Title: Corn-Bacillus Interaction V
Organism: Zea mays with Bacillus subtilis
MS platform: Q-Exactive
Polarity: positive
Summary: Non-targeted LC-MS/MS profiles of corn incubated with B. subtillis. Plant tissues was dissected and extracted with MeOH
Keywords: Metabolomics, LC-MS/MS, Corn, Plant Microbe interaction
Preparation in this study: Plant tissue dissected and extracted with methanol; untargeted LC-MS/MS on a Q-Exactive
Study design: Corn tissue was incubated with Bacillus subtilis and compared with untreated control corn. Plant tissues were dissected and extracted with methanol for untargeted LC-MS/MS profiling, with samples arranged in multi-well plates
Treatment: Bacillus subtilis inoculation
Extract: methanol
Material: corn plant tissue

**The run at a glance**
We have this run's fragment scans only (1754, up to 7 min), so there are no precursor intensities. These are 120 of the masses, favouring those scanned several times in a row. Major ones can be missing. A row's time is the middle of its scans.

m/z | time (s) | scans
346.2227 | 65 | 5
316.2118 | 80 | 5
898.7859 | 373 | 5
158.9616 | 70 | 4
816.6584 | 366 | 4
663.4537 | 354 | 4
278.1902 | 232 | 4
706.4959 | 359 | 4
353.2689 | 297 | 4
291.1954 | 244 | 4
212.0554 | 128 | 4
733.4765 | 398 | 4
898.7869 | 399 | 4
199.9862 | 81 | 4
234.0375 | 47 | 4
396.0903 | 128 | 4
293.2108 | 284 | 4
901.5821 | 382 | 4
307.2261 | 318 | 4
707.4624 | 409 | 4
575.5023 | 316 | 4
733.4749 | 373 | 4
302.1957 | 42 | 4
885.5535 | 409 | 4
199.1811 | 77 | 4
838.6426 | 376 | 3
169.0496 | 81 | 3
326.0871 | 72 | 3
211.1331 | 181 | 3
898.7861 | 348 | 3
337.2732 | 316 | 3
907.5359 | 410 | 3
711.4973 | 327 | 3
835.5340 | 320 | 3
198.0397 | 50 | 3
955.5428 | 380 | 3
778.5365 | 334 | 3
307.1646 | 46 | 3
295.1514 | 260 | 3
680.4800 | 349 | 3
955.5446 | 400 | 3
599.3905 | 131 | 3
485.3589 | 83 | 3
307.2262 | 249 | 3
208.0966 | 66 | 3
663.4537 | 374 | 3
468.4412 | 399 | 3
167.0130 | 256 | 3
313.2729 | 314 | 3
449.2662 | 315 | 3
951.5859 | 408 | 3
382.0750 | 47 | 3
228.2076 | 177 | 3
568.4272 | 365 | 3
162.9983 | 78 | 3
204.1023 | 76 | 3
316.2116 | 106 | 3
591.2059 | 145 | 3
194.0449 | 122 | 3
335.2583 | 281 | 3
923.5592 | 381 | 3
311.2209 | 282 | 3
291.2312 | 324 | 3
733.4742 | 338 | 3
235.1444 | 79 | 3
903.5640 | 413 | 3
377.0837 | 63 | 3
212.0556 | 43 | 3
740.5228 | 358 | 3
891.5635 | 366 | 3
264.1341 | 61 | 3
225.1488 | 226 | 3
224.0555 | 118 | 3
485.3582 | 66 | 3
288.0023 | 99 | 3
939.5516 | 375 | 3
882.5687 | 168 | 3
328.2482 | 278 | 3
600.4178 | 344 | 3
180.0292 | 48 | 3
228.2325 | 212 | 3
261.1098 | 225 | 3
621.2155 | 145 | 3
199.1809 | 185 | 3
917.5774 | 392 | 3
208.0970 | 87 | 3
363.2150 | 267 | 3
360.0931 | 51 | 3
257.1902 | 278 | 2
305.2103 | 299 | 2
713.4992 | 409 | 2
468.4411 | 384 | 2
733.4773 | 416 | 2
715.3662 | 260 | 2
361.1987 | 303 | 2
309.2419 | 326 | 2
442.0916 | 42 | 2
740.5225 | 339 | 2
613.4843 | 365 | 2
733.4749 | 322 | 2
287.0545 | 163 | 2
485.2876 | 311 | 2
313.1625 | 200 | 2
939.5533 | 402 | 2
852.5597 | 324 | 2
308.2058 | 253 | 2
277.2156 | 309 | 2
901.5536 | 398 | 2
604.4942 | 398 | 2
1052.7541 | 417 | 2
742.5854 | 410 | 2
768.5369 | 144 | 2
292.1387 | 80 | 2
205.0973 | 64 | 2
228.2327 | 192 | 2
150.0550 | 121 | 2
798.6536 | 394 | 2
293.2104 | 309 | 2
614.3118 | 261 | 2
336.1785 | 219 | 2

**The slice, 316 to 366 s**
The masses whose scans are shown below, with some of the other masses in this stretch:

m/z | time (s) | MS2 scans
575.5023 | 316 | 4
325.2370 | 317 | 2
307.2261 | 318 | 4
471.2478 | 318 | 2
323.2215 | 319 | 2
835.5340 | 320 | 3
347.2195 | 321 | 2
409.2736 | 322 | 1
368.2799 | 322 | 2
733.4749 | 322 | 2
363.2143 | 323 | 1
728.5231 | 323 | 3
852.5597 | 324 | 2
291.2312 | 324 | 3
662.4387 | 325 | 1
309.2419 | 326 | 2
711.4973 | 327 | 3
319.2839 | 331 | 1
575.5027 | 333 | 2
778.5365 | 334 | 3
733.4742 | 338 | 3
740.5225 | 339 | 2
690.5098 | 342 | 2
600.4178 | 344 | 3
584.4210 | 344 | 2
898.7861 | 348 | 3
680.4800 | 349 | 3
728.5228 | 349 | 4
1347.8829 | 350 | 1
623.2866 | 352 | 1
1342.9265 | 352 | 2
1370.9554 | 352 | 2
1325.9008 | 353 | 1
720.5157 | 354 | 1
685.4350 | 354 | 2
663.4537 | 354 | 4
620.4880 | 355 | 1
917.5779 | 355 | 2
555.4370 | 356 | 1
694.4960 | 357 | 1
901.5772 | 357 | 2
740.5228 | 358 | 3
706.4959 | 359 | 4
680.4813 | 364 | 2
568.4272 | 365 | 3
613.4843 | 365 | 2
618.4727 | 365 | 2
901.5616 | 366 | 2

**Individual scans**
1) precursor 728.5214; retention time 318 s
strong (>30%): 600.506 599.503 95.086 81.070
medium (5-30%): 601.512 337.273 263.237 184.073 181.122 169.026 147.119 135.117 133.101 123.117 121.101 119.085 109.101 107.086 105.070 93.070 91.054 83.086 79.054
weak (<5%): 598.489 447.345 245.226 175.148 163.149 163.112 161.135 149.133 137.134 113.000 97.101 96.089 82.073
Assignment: Likely CCCCCC=CCC=CCCCCCCCC(=O)OCC(COP(=O)(O)OC)OC(=O)CCCCCCCC=CCC=CCCCCC or a close isomer (C40H71O8P, [M+NH4]+). Confidence 0.72.
Peaks:
- m/z 79.054 C6H7+
- m/z 81.070 C6H9+
- m/z 83.086 C6H11+
- m/z 91.054 C7H7+
- m/z 93.070 C7H9+
- m/z 95.086 C7H11+
- m/z 97.101 C7H13+
- m/z 105.070 C8H9+
- m/z 107.086 C8H11+
- m/z 109.101 C8H13+
- m/z 113.000 CH6O4P+
- m/z 119.085 C9H11+
- m/z 121.101 C9H13+
- m/z 123.117 C9H15+
- m/z 133.101 C10H13+
- m/z 135.117 C10H15+
- m/z 149.133 C11H17+
- m/z 163.112 C11H15O+
- m/z 169.026 C4H10O5P+
- m/z 175.148 C13H19+
- m/z 181.122 C11H17O2+
- m/z 184.073 C5H15NO4P+
- m/z 263.237 C18H31O+
- m/z 337.273 C21H37O3+
- m/z 447.345 C28H47O4+
- m/z 599.503 C39H67O4+

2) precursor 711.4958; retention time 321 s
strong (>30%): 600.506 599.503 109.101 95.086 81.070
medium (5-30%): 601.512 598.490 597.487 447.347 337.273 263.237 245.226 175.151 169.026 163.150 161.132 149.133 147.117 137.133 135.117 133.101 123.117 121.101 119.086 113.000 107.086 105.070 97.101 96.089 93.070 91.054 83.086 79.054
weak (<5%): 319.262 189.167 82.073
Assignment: Tentatively CCCCCC=CCC=CCCCCCCCC(=O)OCC(COP(=O)(O)OC)OC(=O)CCCCCCCC=CCC=CCCCCC or a related isomer (C40H71O8P, [M+H]+). Confidence 0.56. Likely class: Glycerophospholipids.
Peaks:
- m/z 79.054 C6H7+
- m/z 81.070 C6H9+
- m/z 83.086 C6H11+
- m/z 91.054 C7H7+
- m/z 93.070 C7H9+
- m/z 95.086 C7H11+
- m/z 97.101 C7H13+
- m/z 105.070 C8H9+
- m/z 107.086 C8H11+
- m/z 109.101 C8H13+
- m/z 113.000 CH6O4P+
- m/z 119.086 C9H11+
- m/z 121.101 C9H13+
- m/z 123.117 C9H15+
- m/z 133.101 C10H13+
- m/z 135.117 C10H15+
- m/z 137.133 C10H17+
- m/z 147.117 C11H15+
- m/z 149.133 C11H17+
- m/z 161.132 C12H17+
- m/z 169.026 C4H10O5P+
- m/z 245.226 C18H29+
- m/z 263.237 C18H31O+
- m/z 337.273 C21H37O3+
- m/z 447.347 C28H47O4+
- m/z 599.503 C39H67O4+

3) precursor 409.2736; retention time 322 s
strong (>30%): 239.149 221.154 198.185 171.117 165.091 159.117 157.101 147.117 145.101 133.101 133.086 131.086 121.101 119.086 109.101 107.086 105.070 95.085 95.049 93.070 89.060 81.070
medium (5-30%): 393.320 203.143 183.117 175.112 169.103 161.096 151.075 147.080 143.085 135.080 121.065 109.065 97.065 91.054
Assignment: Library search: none. Formula: undetermined. Fragments with one fitting formula: 171.117 C13H15+, 159.117 C12H15+, 157.101 C12H13+, 147.117 C11H15+, 145.101 C11H13+, 143.085 C11H11+, 133.101 C10H13+, 131.086 C10H11+, 121.101 C9H13+, 121.065 C8H9O+, 119.086 C9H11+, 109.101 C8H13+, 109.065 C7H9O+, 107.086 C8H11+, 105.070 C8H9+, 97.065 C6H9O+, 95.085 C7H11+, 93.070 C7H9+, 91.054 C7H7+, 89.060 C4H9O2+, 81.070 C6H9+. Possible markers: 91.054 (benzyl or tropylium), 89.060 (polyethylene glycol unit).

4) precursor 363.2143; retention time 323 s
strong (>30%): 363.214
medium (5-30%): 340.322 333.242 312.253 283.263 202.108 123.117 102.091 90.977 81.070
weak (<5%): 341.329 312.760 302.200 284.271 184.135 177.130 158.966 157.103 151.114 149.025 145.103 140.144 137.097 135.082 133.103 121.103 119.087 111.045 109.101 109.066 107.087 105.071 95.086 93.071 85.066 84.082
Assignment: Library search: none. Formula: undetermined. Fragments with one fitting formula: 140.144 C9H18N+, 137.097 C9H13O+, 123.117 C9H15+, 109.101 C8H13+, 105.071 C8H9+, 102.091 C5H12NO+, 95.086 C7H11+, 93.071 C7H9+, 84.082 C5H10N+, 81.070 C6H9+.

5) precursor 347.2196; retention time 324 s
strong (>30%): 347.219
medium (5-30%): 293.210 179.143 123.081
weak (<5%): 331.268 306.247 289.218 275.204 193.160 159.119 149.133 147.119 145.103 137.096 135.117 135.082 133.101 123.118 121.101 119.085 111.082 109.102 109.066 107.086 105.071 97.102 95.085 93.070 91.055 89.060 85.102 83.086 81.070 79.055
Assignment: Ion C19H32NaO4+, likely [M+Na]+ of C19H32O4; structure open. Confidence 0.86.
Peaks:
- m/z 79.055 C6H7+
- m/z 81.070 C6H9+
- m/z 83.086 C6H11+
- m/z 93.070 C7H9+
- m/z 95.085 C7H11+
- m/z 97.102 C7H13+
- m/z 107.086 C8H11+
- m/z 119.085 C9H11+
- m/z 121.101 C9H13+
- m/z 123.081 C8H11O+
- m/z 133.101 C10H13+
- m/z 135.117 C10H15+
- m/z 179.143 C12H19O+
- m/z 289.218 C19H29O2+
- m/z 347.219 precursor

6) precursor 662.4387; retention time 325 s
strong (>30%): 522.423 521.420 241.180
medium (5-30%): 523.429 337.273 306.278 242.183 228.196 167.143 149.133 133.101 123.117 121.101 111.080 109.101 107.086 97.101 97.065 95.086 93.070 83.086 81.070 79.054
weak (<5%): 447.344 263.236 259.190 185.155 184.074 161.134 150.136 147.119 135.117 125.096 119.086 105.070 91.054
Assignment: Ion formula C34H65NO9P+; adduct and structure open. Confidence 0.97. Likely class: Glycerophospholipids.
Peaks:
- m/z 79.054 C6H7+
- m/z 81.070 C6H9+
- m/z 83.086 C6H11+
- m/z 93.070 C7H9+
- m/z 95.086 C7H11+
- m/z 97.065 C6H9O+
- m/z 97.101 C7H13+
- m/z 107.086 C8H11+
- m/z 109.101 C8H13+
- m/z 111.080 C7H11O+
- m/z 119.086 C9H11+
- m/z 121.101 C9H13+
- m/z 123.117 C9H15+
- m/z 125.096 C8H13O+
- m/z 133.101 C10H13+
- m/z 135.117 C10H15+
- m/z 149.133 C11H17+
- m/z 167.143 C11H19O+
- m/z 185.155 C11H21O2+
- m/z 228.196 C13H26NO2+
- m/z 241.180 C14H25O3+
- m/z 259.190 C14H27O4+
- m/z 306.278 C20H36NO+
- m/z 337.273 C21H37O3+
- m/z 521.420 C32H57O5+

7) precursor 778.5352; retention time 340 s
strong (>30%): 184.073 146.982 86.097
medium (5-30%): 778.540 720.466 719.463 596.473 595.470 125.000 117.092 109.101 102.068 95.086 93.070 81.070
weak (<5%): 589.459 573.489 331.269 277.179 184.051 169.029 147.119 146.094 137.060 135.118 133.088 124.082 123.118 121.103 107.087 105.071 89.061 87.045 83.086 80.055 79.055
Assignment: Ion formula C42H78NNaO8P+; adduct and structure open. Confidence 0.97.
Peaks:
- m/z 81.070 C6H9+
- m/z 86.097 C5H12N+
- m/z 93.070 C7H9+
- m/z 95.086 C7H11+
- m/z 109.101 C8H13+
- m/z 137.060 C8H9O2+
- m/z 146.094 C8H13NNa+
- m/z 146.982 C2H5NaO4P+
- m/z 277.179 C17H25O3+
- m/z 573.489 C37H65O4+
- m/z 719.463 C39H69NaO8P+ (loss of C3H9N)
- m/z 778.540 precursor

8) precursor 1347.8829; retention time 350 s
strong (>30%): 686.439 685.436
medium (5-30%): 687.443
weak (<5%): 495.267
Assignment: Ion formula C84H126NaO8P2+; adduct and structure open. Another ion of the same compound would help confirm this. Some main peaks are unassigned, so the spectrum may be mixed.

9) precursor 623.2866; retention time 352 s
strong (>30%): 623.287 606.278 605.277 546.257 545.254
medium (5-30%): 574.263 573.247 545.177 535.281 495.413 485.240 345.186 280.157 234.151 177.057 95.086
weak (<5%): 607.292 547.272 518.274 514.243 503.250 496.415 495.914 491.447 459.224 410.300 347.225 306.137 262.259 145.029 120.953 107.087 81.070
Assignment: Ion formula C36H39N4O6+; adduct and structure open. Confidence 0.94. Likely class: Tetrapyrroles and derivatives.
Peaks:
- m/z 95.086 C7H11+
- m/z 177.057 C13H7N+•
- m/z 345.186 C24H25O2+
- m/z 485.240 C25H33N4O6+
- m/z 545.254 C34H33N4O3+ (loss of C2H6O3)
- m/z 573.247 C35H33N4O4+
- m/z 605.277 C36H37N4O5+ (loss of H2O)
- m/z 623.287 precursor

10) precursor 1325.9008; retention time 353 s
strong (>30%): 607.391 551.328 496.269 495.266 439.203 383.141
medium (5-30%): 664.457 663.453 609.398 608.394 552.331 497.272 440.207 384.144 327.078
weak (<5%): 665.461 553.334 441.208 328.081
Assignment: Likely Tris(2,4-di-tert-butylphenyl)phosphate, CC(C)(C)c1ccc(OP(=O)(Oc2ccc(C(C)(C)C)cc2C(C)(C)C)Oc2ccc(C(C)(C)C)cc2C(C)(C)C)c(C(C)(C)C)c1 (C42H63O4P, [2M+H]+). Confidence 0.77. Likely class: Organic phosphoric acids and derivatives. Another ion of the same compound would help confirm this.
Peaks:
- m/z 327.078 C18H16O4P+
- m/z 383.141 C22H24O4P+

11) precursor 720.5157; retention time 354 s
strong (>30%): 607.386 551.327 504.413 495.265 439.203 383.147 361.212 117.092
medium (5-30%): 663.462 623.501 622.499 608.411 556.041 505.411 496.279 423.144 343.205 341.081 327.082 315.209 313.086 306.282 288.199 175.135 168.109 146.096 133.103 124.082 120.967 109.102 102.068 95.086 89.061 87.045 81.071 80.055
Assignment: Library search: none. Formula: undetermined. Fragments with one fitting formula: 146.096 C10H12N+, 109.102 C8H13+, 95.086 C7H11+, 89.061 C4H9O2+, 87.045 C4H7O2+, 81.071 C6H9+.

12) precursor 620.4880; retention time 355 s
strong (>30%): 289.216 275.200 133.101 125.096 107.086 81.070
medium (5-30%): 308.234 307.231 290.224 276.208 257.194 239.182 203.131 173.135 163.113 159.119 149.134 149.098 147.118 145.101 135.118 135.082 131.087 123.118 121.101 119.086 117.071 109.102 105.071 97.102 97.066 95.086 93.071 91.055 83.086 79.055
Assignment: Ion formula probably C37H66NO6+. Confidence 0.56.
Peaks:
- m/z 79.055 C6H7+
- m/z 81.070 C6H9+
- m/z 83.086 C6H11+
- m/z 91.055 C7H7+
- m/z 93.071 C7H9+
- m/z 95.086 C7H11+
- m/z 97.066 C6H9O+
- m/z 107.086 C8H11+
- m/z 109.102 C8H13+
- m/z 119.086 C9H11+
- m/z 121.101 C9H13+
- m/z 123.118 C9H15+
- m/z 125.096 C8H13O+
- m/z 133.101 C10H13+
- m/z 145.101 C11H13+
- m/z 203.131 C13H17NO+•
- m/z 275.200 C18H27O2+
- m/z 276.208 C18H28O2+•
- m/z 289.216 C19H29O2+

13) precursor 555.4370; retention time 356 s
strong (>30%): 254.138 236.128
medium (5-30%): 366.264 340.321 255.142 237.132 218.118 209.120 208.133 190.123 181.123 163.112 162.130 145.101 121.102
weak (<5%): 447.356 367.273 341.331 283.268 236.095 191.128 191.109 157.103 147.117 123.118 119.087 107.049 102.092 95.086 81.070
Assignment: Ion formula probably C31H59N2O6+. Confidence 0.57.
Peaks:
- m/z 145.101 C11H13+
- m/z 163.112 C11H15O+
- m/z 181.123 C11H17O2+
- m/z 190.123 C12H16NO+
- m/z 208.133 C12H18NO2+
- m/z 218.118 C13H16NO2+
- m/z 236.128 C13H18NO3+
- m/z 254.138 C13H20NO4+
- m/z 340.321 C21H42NO2+
- m/z 366.264 C21H36NO4+

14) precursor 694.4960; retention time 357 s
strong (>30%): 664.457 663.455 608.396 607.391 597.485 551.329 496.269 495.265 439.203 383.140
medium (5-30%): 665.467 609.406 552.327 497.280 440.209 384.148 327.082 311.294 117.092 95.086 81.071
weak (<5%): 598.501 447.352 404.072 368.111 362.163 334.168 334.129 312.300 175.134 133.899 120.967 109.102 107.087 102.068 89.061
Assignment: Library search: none. Candidate ion formulas, none certain: C36H74NO7P2+, score 0.09. Precursor loses CH5N to 663.455. Fragments with one fitting formula: 81.071 C6H9+.

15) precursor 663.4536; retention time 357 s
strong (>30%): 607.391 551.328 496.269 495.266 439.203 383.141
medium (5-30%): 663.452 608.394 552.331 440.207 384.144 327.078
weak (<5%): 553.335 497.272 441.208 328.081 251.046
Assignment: Comes out with scan 10, and together they fit one molecule, C42H63O4P, as [2M+H]+ there and [M+H]+ here. Neutral formula C42H63O4P ([M+H]+); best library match Tris(2,4-di-tert-butylphenyl)phosphate, SMILES CC(C)(C)c1ccc(OP(=O)(Oc2ccc(C(C)(C)C)cc2C(C)(C)C)Oc2ccc(C(C)(C)C)cc2C(C)(C)C)c(C(C)(C)C)c1. (Organic phosphoric acids and derivatives).
Peaks:
- m/z 327.078 C18H16O4P+
- m/z 383.141 C22H24O4P+
- m/z 439.203 C26H32O4P+
- m/z 495.266 C30H40O4P+
- m/z 551.328 C34H48O4P+
- m/z 607.391 C38H56O4P+ (loss of C4H8)
- m/z 663.452 precursor

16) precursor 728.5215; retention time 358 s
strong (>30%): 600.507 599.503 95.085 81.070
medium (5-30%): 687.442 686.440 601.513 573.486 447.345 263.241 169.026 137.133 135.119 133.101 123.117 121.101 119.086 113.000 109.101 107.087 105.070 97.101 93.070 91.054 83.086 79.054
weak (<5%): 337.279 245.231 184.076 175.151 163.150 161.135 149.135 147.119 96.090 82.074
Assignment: Likely CCCCCC=CCC=CCCCCCCCC(=O)OCC(COP(=O)(O)OC)OC(=O)CCCCCCCC=CCC=CCCCCC or a close isomer (C40H71O8P, [M+NH4]+). Confidence 0.72.
Peaks:
- m/z 79.054 C6H7+
- m/z 81.070 C6H9+
- m/z 83.086 C6H11+
- m/z 91.054 C7H7+
- m/z 93.070 C7H9+
- m/z 95.085 C7H11+
- m/z 97.101 C7H13+
- m/z 105.070 C8H9+
- m/z 109.101 C8H13+
- m/z 113.000 CH6O4P+
- m/z 119.086 C9H11+
- m/z 121.101 C9H13+
- m/z 123.117 C9H15+
- m/z 133.101 C10H13+
- m/z 137.133 C10H17+
- m/z 169.026 C4H10O5P+
- m/z 184.076 C12H10NO+
- m/z 447.345 C28H47O4+
- m/z 573.486 C37H65O4+
- m/z 599.503 C39H67O4+

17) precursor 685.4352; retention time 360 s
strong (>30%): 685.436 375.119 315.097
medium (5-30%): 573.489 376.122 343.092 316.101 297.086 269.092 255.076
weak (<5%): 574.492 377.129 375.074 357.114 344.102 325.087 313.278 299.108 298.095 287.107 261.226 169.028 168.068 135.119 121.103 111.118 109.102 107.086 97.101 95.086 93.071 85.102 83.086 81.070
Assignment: Elutes with scan 10, and the two masses fit one molecule, C42H63O4P, as [2M+H]+ there and [M+Na]+ here. The ion is then C42H63NaO4P+.

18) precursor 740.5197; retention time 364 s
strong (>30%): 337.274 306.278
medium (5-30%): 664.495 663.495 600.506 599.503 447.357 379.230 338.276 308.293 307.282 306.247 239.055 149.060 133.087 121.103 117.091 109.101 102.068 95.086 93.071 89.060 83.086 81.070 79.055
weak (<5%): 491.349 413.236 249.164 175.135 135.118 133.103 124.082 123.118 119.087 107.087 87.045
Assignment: Probably PE 36:4, C41H74NO8P, as [M+H]+. Confidence 0.75.
Peaks:
- m/z 79.055 C6H7+
- m/z 81.070 C6H9+
- m/z 83.086 C6H11+
- m/z 87.045 C4H7O2+
- m/z 93.071 C7H9+
- m/z 95.086 C7H11+
- m/z 109.101 C8H13+
- m/z 117.091 C6H13O2+
- m/z 149.060 C9H9O2+
- m/z 249.164 C19H21+
- m/z 306.278 C20H36NO+
- m/z 337.274 C21H37O3+
- m/z 599.503 C39H67O4+
- m/z 663.495 C36H72O8P+ (loss of C5H3N)

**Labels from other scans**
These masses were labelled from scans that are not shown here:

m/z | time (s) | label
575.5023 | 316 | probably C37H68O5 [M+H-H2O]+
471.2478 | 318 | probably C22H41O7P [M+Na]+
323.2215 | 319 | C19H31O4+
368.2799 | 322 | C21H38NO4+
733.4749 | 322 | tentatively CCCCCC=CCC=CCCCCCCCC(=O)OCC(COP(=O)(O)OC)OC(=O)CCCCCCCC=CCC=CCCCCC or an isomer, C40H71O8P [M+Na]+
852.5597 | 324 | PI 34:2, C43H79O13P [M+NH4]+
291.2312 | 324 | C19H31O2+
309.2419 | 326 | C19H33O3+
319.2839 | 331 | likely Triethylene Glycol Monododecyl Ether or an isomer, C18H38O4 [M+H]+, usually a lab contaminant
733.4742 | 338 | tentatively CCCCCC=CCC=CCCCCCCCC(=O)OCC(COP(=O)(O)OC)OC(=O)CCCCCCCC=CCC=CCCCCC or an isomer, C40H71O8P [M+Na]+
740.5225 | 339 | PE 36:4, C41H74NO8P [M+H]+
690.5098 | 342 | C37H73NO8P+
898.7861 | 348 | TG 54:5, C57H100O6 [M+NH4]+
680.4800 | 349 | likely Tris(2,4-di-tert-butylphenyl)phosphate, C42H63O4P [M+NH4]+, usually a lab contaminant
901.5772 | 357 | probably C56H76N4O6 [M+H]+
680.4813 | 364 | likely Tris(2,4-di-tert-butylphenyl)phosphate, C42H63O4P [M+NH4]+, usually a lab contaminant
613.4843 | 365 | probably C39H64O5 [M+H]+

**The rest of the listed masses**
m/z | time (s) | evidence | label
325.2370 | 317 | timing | probably [M+H]+ of the molecule that gives 347.2195 (C19H32O4)
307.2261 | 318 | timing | probably [M+H-H2O]+ of the molecule that gives 347.2195 (C19H32O4)
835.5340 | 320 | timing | probably [M+H]+ of the molecule that gives 852.5597 (PI 34:2)
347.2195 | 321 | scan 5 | probably C19H32O4 [M+Na]+
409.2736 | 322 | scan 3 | unlabelled
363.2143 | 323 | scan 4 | unlabelled
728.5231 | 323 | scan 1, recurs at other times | likely CCCCCC=CCC=CCCCCCCCC(=O)OCC(COP(=O)(O)OC)OC(=O)CCCCCCCC=CCC=CCCCCC or an isomer, C40H71O8P [M+NH4]+ (perhaps background, or a peak's tail)
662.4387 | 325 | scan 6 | C34H65NO9P+
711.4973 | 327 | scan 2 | tentatively CCCCCC=CCC=CCCCCCCCC(=O)OCC(COP(=O)(O)OC)OC(=O)CCCCCCCC=CCC=CCCCCC or an isomer, C40H71O8P [M+H]+
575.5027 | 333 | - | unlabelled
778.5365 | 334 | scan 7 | C42H78NNaO8P+
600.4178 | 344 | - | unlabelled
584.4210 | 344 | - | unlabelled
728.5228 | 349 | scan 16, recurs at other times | likely CCCCCC=CCC=CCCCCCCCC(=O)OCC(COP(=O)(O)OC)OC(=O)CCCCCCCC=CCC=CCCCCC or an isomer, C40H71O8P [M+NH4]+ (perhaps background, or a peak's tail)
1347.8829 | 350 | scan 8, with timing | probably [2M+Na]+ of the molecule that gives 663.4537 (putatively Tris(2,4-di-tert-butylphenyl)phosphate), usually a lab contaminant
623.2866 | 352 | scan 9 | C36H39N4O6+
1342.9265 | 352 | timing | probably [2M+NH4]+ of the molecule that gives 663.4537 (putatively Tris(2,4-di-tert-butylphenyl)phosphate), usually a lab contaminant
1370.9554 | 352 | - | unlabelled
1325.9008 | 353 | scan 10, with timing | probably [2M+H]+ of the molecule that gives 663.4537 (putatively Tris(2,4-di-tert-butylphenyl)phosphate), usually a lab contaminant
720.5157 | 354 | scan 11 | unlabelled
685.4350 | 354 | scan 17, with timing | probably [M+Na]+ of the molecule that gives 663.4537 (putatively Tris(2,4-di-tert-butylphenyl)phosphate), usually a lab contaminant
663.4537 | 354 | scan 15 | putatively Tris(2,4-di-tert-butylphenyl)phosphate, C42H63O4P [M+H]+, usually a lab contaminant
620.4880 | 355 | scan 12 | tentatively C37H66NO6+
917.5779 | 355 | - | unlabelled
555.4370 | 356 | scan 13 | tentatively C31H59N2O6+
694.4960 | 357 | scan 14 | unlabelled
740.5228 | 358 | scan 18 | likely PE 36:4, C41H74NO8P [M+H]+
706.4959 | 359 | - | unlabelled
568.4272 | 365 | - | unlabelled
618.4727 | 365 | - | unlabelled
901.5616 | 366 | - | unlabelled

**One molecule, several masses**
- At 321 s, 3 masses probably come from one molecule, C19H32O4: 347.2195 [M+Na]+, 325.2370 [M+H]+ and 307.2261 [M+H-H2O]+.
- At 324 s, 2 masses probably come from one molecule, PI 34:2 (C43H79O13P): 852.5597 [M+NH4]+ and 835.5340 [M+H]+.
- At 354 s, 5 masses probably come from one molecule, putatively Tris(2,4-di-tert-butylphenyl)phosphate (C42H63O4P), usually a lab contaminant: 663.4537 [M+H]+, 685.4350 [M+Na]+, 1325.9008 [2M+H]+, 1347.8829 [2M+Na]+ and 1342.9265 [2M+NH4]+.